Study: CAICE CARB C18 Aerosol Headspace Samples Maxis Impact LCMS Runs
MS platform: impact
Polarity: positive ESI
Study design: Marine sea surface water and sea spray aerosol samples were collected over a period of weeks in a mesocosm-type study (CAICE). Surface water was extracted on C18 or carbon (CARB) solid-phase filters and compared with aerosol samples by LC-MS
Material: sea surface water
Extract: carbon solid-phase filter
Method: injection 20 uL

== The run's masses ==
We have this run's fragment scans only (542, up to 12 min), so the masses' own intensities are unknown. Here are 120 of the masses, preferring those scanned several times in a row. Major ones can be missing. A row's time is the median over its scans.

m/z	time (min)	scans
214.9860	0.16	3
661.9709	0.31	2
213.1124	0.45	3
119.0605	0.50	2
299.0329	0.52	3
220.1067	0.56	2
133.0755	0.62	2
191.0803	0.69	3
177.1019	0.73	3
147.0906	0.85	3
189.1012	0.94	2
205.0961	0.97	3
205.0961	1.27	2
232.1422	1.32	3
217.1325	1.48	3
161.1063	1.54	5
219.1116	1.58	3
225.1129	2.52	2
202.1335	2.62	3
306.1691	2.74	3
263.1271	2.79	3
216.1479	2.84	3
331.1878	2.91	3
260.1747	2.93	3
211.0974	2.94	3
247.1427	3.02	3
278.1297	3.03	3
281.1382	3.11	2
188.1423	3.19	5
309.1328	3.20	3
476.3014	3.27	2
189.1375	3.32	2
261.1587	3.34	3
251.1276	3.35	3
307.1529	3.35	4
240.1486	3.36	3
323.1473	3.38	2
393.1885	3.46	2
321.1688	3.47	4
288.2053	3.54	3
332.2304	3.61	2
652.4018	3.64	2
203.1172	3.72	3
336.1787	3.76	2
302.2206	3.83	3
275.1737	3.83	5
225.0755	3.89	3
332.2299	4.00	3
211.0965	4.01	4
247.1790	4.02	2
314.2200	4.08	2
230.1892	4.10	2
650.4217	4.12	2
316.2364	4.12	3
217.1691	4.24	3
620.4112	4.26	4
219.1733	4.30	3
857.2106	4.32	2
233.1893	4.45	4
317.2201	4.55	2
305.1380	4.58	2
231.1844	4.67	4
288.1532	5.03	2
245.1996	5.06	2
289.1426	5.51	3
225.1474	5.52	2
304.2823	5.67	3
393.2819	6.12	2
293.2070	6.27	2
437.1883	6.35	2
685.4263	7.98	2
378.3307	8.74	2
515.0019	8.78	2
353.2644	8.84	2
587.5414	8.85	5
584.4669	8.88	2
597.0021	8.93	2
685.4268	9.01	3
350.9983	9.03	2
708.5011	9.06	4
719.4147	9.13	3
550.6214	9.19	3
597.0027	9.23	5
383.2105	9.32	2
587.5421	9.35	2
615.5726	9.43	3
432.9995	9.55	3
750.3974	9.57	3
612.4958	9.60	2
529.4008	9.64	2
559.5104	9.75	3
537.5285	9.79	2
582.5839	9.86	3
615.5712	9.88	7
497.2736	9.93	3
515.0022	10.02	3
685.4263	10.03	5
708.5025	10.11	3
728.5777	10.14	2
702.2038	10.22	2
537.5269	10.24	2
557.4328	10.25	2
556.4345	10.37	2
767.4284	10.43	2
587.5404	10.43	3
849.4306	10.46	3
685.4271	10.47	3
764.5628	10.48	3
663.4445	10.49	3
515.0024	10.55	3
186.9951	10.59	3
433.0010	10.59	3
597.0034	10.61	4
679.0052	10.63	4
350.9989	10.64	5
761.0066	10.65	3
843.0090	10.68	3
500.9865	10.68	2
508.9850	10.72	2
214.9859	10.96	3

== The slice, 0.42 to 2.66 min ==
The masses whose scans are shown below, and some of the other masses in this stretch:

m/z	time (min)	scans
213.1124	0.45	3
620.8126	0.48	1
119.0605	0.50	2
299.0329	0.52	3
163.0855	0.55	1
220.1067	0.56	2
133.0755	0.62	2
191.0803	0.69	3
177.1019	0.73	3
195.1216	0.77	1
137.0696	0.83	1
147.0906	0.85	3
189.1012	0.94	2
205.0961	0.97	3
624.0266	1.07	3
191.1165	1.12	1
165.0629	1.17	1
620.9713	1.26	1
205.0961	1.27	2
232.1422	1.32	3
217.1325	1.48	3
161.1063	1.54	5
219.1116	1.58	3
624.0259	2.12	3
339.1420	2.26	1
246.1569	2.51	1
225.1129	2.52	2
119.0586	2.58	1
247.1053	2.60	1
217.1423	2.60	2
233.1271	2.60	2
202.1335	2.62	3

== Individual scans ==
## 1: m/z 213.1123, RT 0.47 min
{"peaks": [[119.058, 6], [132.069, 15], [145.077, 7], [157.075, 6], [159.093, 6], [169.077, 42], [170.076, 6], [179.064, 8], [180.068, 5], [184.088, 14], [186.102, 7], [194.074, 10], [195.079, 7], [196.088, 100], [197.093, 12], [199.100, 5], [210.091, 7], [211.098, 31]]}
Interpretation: Ion C12H13N4+, likely [M+H]+ of C12H12N4; structure open. Confidence 0.98.
Ranked candidates for C12H12N4 [M+H]+: NC1=CC=C2C(N)=CC=C3C(N)=CC=C1N23 0.07; NC1=CC2=CC(N)=CC3=CC(N)=CC(=C1)N23 0.04; other 0.89
Peaks: 145.077: C9H9N2+ (C3H4N2 lost); 157.075: C10H9N2+ (C2H4N2 lost); 159.093: C10H11N2+ (C2H2N2 lost); 169.077: C11H9N2+ (CH4N2 lost); 184.088: C11H10N3+ (CH3N lost); 186.102: C11H12N3+ (HCN lost); 196.088: C12H10N3+ (NH3 lost); 199.100: C11H11N4+ (CH2 lost)

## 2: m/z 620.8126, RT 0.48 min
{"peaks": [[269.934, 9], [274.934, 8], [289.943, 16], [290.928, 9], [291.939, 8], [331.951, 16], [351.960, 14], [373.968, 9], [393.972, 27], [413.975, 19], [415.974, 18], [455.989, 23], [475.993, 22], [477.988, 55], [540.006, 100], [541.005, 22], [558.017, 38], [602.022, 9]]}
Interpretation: Reads as inorganic or metal-containing ion. Confidence 0.80.

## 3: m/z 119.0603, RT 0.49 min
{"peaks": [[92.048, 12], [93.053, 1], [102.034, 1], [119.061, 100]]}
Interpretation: Ion C7H7N2+, likely [M+H]+ of C7H6N2; structure open. A better scan would help confirm this. Confidence 0.92.
Peaks: 92.048: C6H6N+ (HCN lost); 102.034: C7H4N+ (NH3 lost); 119.061: C7H7N2+ (precursor)

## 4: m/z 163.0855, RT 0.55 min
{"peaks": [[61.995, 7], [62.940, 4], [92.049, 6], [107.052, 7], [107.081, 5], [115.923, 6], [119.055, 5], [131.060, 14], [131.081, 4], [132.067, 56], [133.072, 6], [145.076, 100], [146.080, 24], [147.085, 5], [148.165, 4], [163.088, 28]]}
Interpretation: Ion C9H11N2O+, likely [M+H]+ of C9H10N2O; structure open. A better scan would help confirm this. Confidence 0.84.
Peaks: 92.049: C6H6N+ (C3H5NO lost); 131.060: C8H7N2+ (CH4O lost); 145.076: C9H9N2+ (H2O lost); 163.088: C9H11N2O+ (precursor)

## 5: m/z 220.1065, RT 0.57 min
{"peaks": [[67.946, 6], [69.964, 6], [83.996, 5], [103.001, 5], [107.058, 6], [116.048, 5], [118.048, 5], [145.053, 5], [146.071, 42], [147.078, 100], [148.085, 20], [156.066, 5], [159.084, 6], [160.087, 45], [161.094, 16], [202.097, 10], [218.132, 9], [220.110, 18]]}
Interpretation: Ion C11H14N3O2+, likely [M+H]+ of C11H13N3O2; structure open. Confidence 0.82.
Peaks: 116.048: C8H6N+; 146.071: C8H8N3+ (C3H6O2 lost); 160.087: C9H10N3+ (C2H4O2 lost); 202.097: C11H12N3O+ (H2O lost); 220.110: C11H14N3O2+ (precursor)

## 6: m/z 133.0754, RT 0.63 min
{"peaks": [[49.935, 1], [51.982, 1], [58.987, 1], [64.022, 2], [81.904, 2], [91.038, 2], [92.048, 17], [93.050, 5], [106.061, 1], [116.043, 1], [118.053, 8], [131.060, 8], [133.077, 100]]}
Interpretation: The ion is C8H9N2+. A better scan would help confirm this. Confidence 0.98.
Peaks: 92.048: C6H6N+ (C2H3N lost); 133.077: C8H9N2+ (precursor)

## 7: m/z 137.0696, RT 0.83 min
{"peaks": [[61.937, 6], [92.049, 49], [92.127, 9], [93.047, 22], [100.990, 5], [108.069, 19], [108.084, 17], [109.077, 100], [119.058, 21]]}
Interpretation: The ion is C7H9N2O+. Confidence 0.96.
Peaks: 92.049: C6H6N+ (CH3NO lost); 109.077: C6H9N2+ (CO lost)

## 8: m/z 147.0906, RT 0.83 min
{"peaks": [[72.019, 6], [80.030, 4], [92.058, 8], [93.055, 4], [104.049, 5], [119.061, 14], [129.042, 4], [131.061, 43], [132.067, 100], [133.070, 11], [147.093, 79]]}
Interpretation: Tentative composition C9H11N2+. Possibly formed in the source. Confidence 0.62.
Peaks: 104.049: C7H6N+ (C2H5N lost); 119.061: C7H7N2+ (C2H4 lost); 131.061: C8H7N2+ (CH4 lost); 147.093: C9H11N2+ (precursor)

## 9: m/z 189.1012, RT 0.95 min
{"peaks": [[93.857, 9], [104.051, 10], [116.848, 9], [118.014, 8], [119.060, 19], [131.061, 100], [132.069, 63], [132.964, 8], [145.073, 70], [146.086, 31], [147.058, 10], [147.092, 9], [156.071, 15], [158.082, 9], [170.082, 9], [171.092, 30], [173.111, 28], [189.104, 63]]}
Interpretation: [M+H]+ of C11H12N2O; best candidate, uncertain: 4-(1H-benzimidazol-2-yl)butan-2-one, CC(=O)CCc1nc2ccccc2[nH]1. Confidence 0.59.
Ranked candidates for C11H12N2O [M+H]+: 4-(1H-benzimidazol-2-yl)butan-2-one, CC(=O)CCc1nc2ccccc2[nH]1 0.59; 3-methyl-3,4-dihydro-1H-[1,4]oxazino[4,3-a]benzimidazole, CC1Cn2c(nc3ccccc32)CO1 0.03; other 0.38
Peaks: 104.051: C7H6N+ (C4H7NO lost); 119.060: C7H7N2+ (C4H6O lost); 131.061: C8H7N2+ (C3H6O lost); 171.092: C11H11N2+ (H2O lost); 189.104: C11H13N2O+ (precursor)

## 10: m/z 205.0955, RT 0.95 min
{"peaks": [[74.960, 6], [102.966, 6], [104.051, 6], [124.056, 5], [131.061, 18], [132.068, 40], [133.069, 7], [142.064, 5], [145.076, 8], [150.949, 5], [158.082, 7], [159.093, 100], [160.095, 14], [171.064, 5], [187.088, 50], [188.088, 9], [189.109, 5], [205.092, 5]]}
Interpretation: [M+H]+ of C11H12N2O2; best candidate, uncertain: 4-(1H-benzimidazol-2-yl)butanoic acid, O=C(O)CCCc1nc2ccccc2[nH]1. Confidence 0.60.
Ranked candidates for C11H12N2O2 [M+H]+: 4-(1H-benzimidazol-2-yl)butanoic acid, O=C(O)CCCc1nc2ccccc2[nH]1 0.60; 4-(1H-pyrrolo[3,2-c]pyridin-4-yl)butanoic acid, O=C(O)CCCc1nccc2[nH]ccc12 0.09; other 0.31
Peaks: 104.051: C7H6N+; 131.061: C8H7N2+ (C3H6O2 lost); 142.064: C10H8N+ (CH5NO2 lost); 145.076: C9H9N2+ (C2H4O2 lost); 159.093: C10H11N2+ (CH2O2 lost); 187.088: C11H11N2O+ (H2O lost)

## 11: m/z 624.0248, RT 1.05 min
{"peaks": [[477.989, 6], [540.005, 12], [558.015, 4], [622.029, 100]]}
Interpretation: Reads as inorganic or metal-containing ion. A better scan would help confirm this. Confidence 0.69.

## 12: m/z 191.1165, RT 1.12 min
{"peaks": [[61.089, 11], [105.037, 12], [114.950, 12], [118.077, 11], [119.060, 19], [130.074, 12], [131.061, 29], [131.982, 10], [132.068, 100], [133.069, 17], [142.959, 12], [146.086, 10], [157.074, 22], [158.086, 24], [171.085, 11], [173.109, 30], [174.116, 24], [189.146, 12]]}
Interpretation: Ion C11H15N2O+, likely [M+H]+ of C11H14N2O; structure open. Confidence 0.87.
Peaks: 119.060: C7H7N2+ (C4H8O lost); 131.061: C8H7N2+ (C3H8O lost); 157.074: C10H9N2+; 173.109: C11H13N2+ (H2O lost)

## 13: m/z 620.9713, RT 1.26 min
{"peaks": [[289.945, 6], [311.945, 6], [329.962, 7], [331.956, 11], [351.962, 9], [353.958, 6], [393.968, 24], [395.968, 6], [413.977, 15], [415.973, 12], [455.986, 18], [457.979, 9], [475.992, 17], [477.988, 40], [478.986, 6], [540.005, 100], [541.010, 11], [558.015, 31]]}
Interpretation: Reads as inorganic or metal-containing ion. Confidence 0.80.

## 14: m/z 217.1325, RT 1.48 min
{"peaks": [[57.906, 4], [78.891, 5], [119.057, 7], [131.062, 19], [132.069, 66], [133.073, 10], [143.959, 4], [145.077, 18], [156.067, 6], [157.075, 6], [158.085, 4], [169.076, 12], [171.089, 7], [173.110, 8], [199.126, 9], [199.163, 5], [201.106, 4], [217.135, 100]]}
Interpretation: Ion C13H17N2O+, likely [M+H]+ of C13H16N2O; structure open. Confidence 0.95.
Peaks: 131.062: C8H7N2+ (C5H10O lost); 145.077: C9H9N2+ (C4H8O lost); 157.075: C10H9N2+ (C3H8O lost); 169.076: C11H9N2+; 217.135: C13H17N2O+ (precursor)

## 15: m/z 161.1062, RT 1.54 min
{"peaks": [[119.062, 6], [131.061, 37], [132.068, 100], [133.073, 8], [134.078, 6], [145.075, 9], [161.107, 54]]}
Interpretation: Ion C10H13N2+, likely [M+H]+ of C10H12N2; structure open. Confidence 0.90.
Ranked candidates for C10H12N2 [M+H]+: 2-propyl-1H-benzimidazole, CCCc1nc2ccccc2[nH]1 0.24; other 0.76
Peaks: 119.062: C7H7N2+ (C3H6 lost); 131.061: C8H7N2+ (C2H6 lost); 145.075: C9H9N2+ (CH4 lost); 161.107: C10H13N2+ (precursor)

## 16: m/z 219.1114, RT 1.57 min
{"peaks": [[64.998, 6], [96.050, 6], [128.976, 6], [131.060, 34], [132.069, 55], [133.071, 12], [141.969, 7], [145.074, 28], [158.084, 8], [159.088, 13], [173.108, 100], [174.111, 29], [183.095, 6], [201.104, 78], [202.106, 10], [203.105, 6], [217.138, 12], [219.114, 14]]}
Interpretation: Ion C12H15N2O2+, likely [M+H]+ of C12H14N2O2; structure open. A better scan would help confirm this. Confidence 0.82.
Peaks: 131.060: C8H7N2+ (C4H8O2 lost); 145.074: C9H9N2+ (C3H6O2 lost); 173.108: C11H13N2+ (CH2O2 lost); 201.104: C12H13N2O+ (H2O lost); 219.114: C12H15N2O2+ (precursor)

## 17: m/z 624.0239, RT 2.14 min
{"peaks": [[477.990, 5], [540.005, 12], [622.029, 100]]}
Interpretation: Reads as inorganic or metal-containing ion. A better scan would help confirm this. Confidence 0.62.

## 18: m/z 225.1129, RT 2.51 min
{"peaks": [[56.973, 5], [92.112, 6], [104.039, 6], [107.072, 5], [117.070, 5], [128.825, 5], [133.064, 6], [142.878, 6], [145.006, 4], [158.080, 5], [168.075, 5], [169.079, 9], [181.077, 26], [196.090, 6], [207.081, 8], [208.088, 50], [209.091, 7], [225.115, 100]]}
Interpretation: Tentative composition C13H13N4+. Confidence 0.56.
Ranked candidates for C13H12N4 [M+H]+: acridine-3,6,9-triamine, Nc1ccc2c(N)c3ccc(N)cc3nc2c1 0.18; other 0.82
Peaks: 117.070: C9H9+; 181.077: C12H9N2+ (CH4N2 lost); 208.088: C13H10N3+ (NH3 lost)

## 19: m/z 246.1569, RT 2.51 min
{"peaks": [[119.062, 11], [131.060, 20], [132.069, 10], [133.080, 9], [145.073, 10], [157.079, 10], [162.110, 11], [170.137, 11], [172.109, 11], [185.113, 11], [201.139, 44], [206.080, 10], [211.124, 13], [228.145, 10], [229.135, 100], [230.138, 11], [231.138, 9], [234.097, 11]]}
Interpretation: Tentative composition C14H20N3O+. A better scan would help confirm this. Confidence 0.70.
Ranked candidates for C14H19N3O [M+H]+: NC(=O)CCCCCCc1nc2ccccc2[nH]1 (in silico) 0.10; other 0.90
Peaks: 119.062: C7H7N2+; 131.060: C8H7N2+; 201.139: C13H17N2+ (CH3NO lost); 211.124: C14H15N2+ (H2O + NH3 lost); 229.135: C14H17N2O+ (NH3 lost)

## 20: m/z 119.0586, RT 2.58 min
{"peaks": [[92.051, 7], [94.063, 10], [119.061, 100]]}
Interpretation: Tentative composition C7H7N2+. A better scan would help confirm this.

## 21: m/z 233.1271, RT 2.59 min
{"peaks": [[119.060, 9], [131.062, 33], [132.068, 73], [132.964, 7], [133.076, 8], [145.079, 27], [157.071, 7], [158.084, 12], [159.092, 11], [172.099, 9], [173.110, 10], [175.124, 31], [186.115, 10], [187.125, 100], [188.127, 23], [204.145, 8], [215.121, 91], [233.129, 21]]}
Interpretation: Ion C13H17N2O2+, likely [M+H]+ of C13H16N2O2; structure open. A better scan would help confirm this. Confidence 0.92.
Ranked candidates for C13H16N2O2 [M+H]+: Pirmagrel, O=C(O)CCCCCc1cccc2cncn12 0.26; 4-(1H-benzimidazol-2-yl)-3,3-dimethylbutanoic acid, CC(C)(CC(=O)O)Cc1nc2ccccc2[nH]1 0.06; 6-(1H-benzimidazol-2-yl)hexanoic acid, O=C(O)CCCCCc1nc2ccccc2[nH]1 0.05; other 0.63
Peaks: 119.060: C7H7N2+; 131.062: C8H7N2+; 133.076: C8H9N2+; 159.092: C10H11N2+ (C3H6O2 lost); 175.124: C11H15N2+ (C2H2O2 lost); 187.125: C12H15N2+ (CH2O2 lost); 233.129: C13H17N2O2+ (precursor)

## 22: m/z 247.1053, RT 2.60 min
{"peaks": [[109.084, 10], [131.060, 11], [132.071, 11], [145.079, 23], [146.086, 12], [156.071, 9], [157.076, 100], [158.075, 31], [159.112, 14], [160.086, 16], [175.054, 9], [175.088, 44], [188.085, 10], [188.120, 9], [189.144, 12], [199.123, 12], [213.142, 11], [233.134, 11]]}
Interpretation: Ion C13H15N2O3+, likely [M+H]+ of C13H14N2O3; structure open. A better scan would help confirm this. Confidence 0.71.
Peaks: 131.060: C8H7N2+; 157.076: C10H9N2+ (C3H6O3 lost); 175.088: C10H11N2O+ (C3H4O2 lost)

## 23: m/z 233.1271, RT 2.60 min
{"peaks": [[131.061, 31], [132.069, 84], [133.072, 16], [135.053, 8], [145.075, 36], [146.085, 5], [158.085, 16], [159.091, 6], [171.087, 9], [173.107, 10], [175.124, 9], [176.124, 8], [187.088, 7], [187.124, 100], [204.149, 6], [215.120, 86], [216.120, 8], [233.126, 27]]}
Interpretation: [M+H]+ of C13H16N2O2; a weak lead is Pirmagrel, O=C(O)CCCCCc1cccc2cncn12 or something close to it. Confidence 0.61.
Ranked candidates for C13H16N2O2 [M+H]+: Pirmagrel, O=C(O)CCCCCc1cccc2cncn12 0.48; other 0.52
Peaks: 131.061: C8H7N2+; 145.075: C9H9N2+ (C4H8O2 lost); 173.107: C11H13N2+ (C2H4O2 lost); 175.124: C11H15N2+ (C2H2O2 lost); 187.088: C11H11N2O+ (C2H6O lost); 187.124: C12H15N2+ (CH2O2 lost); 215.120: C13H15N2O+ (H2O lost); 233.126: C13H17N2O2+ (precursor)

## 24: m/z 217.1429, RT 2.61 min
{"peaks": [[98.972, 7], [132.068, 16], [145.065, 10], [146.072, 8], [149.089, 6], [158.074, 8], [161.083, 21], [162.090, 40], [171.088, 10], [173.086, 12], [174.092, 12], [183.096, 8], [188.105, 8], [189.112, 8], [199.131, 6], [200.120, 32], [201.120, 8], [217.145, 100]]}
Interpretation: Neutral losses: C2H4 to 189.112, C4H8 to 161.083. Ranked ion formulas (unconfirmed): C12H17N4+, score 0.59. The first would be C12H16N4 as [M+H]+. Under C12H17N4+: peaks explained: 200.120 C12H14N3+, 189.112 C10H13N4+, 161.083 C8H9N4+, 146.072 C8H8N3+. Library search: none.

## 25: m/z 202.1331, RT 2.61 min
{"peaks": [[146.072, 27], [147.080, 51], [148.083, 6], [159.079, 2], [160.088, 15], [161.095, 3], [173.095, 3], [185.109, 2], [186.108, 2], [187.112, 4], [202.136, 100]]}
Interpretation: Ion C12H16N3+, likely [M+H]+ of C12H15N3; structure open. Confidence 0.94.
Ranked candidates for C12H15N3 [M+H]+: 7,8,9,10-tetrahydro-6H-azepino[1,2-a]benzimidazol-4-amine, Nc1cccc2c1nc1n2CCCCC1 0.24; 7,8,9,10-tetrahydro-6H-azepino[1,2-a]benzimidazol-3-amine, Nc1ccc2c(c1)nc1n2CCCCC1 0.22; Nc1ccc2nc3n(c2c1)CCCCC3 (in silico) 0.03; other 0.51
Peaks: 146.072: C8H8N3+ (C4H8 lost); 160.088: C9H10N3+ (C3H6 lost); 185.109: C12H13N2+ (NH3 lost); 202.136: C12H16N3+ (precursor)

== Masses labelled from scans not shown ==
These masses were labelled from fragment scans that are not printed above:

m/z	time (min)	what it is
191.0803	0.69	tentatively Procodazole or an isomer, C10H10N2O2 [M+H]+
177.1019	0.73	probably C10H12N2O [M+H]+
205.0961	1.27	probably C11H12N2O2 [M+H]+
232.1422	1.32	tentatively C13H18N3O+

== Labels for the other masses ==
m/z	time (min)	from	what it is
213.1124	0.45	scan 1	probably C12H12N4 [M+H]+
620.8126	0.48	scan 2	probably an inorganic or metal-containing ion
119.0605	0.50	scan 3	probably C7H6N2 [M+H]+
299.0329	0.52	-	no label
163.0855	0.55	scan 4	probably C9H10N2O [M+H]+
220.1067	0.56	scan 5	probably C11H13N3O2 [M+H]+
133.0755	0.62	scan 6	probably C8H9N2+
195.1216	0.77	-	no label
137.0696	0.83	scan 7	C7H9N2O+
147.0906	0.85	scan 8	tentatively C9H11N2+
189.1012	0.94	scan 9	tentatively 4-(1H-benzimidazol-2-yl)butan-2-one, C11H12N2O [M+H]+
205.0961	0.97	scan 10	tentatively 4-(1H-benzimidazol-2-yl)butanoic acid, C11H12N2O2 [M+H]+
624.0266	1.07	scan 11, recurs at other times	probably an inorganic or metal-containing ion (perhaps background, or a peak's tail)
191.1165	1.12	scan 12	probably C11H14N2O [M+H]+
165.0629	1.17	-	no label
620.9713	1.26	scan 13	probably an inorganic or metal-containing ion
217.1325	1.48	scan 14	probably C13H16N2O [M+H]+
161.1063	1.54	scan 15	probably C10H12N2 [M+H]+
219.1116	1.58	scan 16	probably C12H14N2O2 [M+H]+
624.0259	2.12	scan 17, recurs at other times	probably an inorganic or metal-containing ion (perhaps background, or a peak's tail)
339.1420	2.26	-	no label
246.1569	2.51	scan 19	tentatively C14H20N3O+
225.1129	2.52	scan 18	tentatively C13H13N4+
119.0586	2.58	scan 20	tentatively C7H7N2+
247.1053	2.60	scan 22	probably C13H14N2O3 [M+H]+
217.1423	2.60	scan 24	no label
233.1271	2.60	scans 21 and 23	tentatively Pirmagrel or an isomer, C13H16N2O2 [M+H]+
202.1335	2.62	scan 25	probably C12H15N3 [M+H]+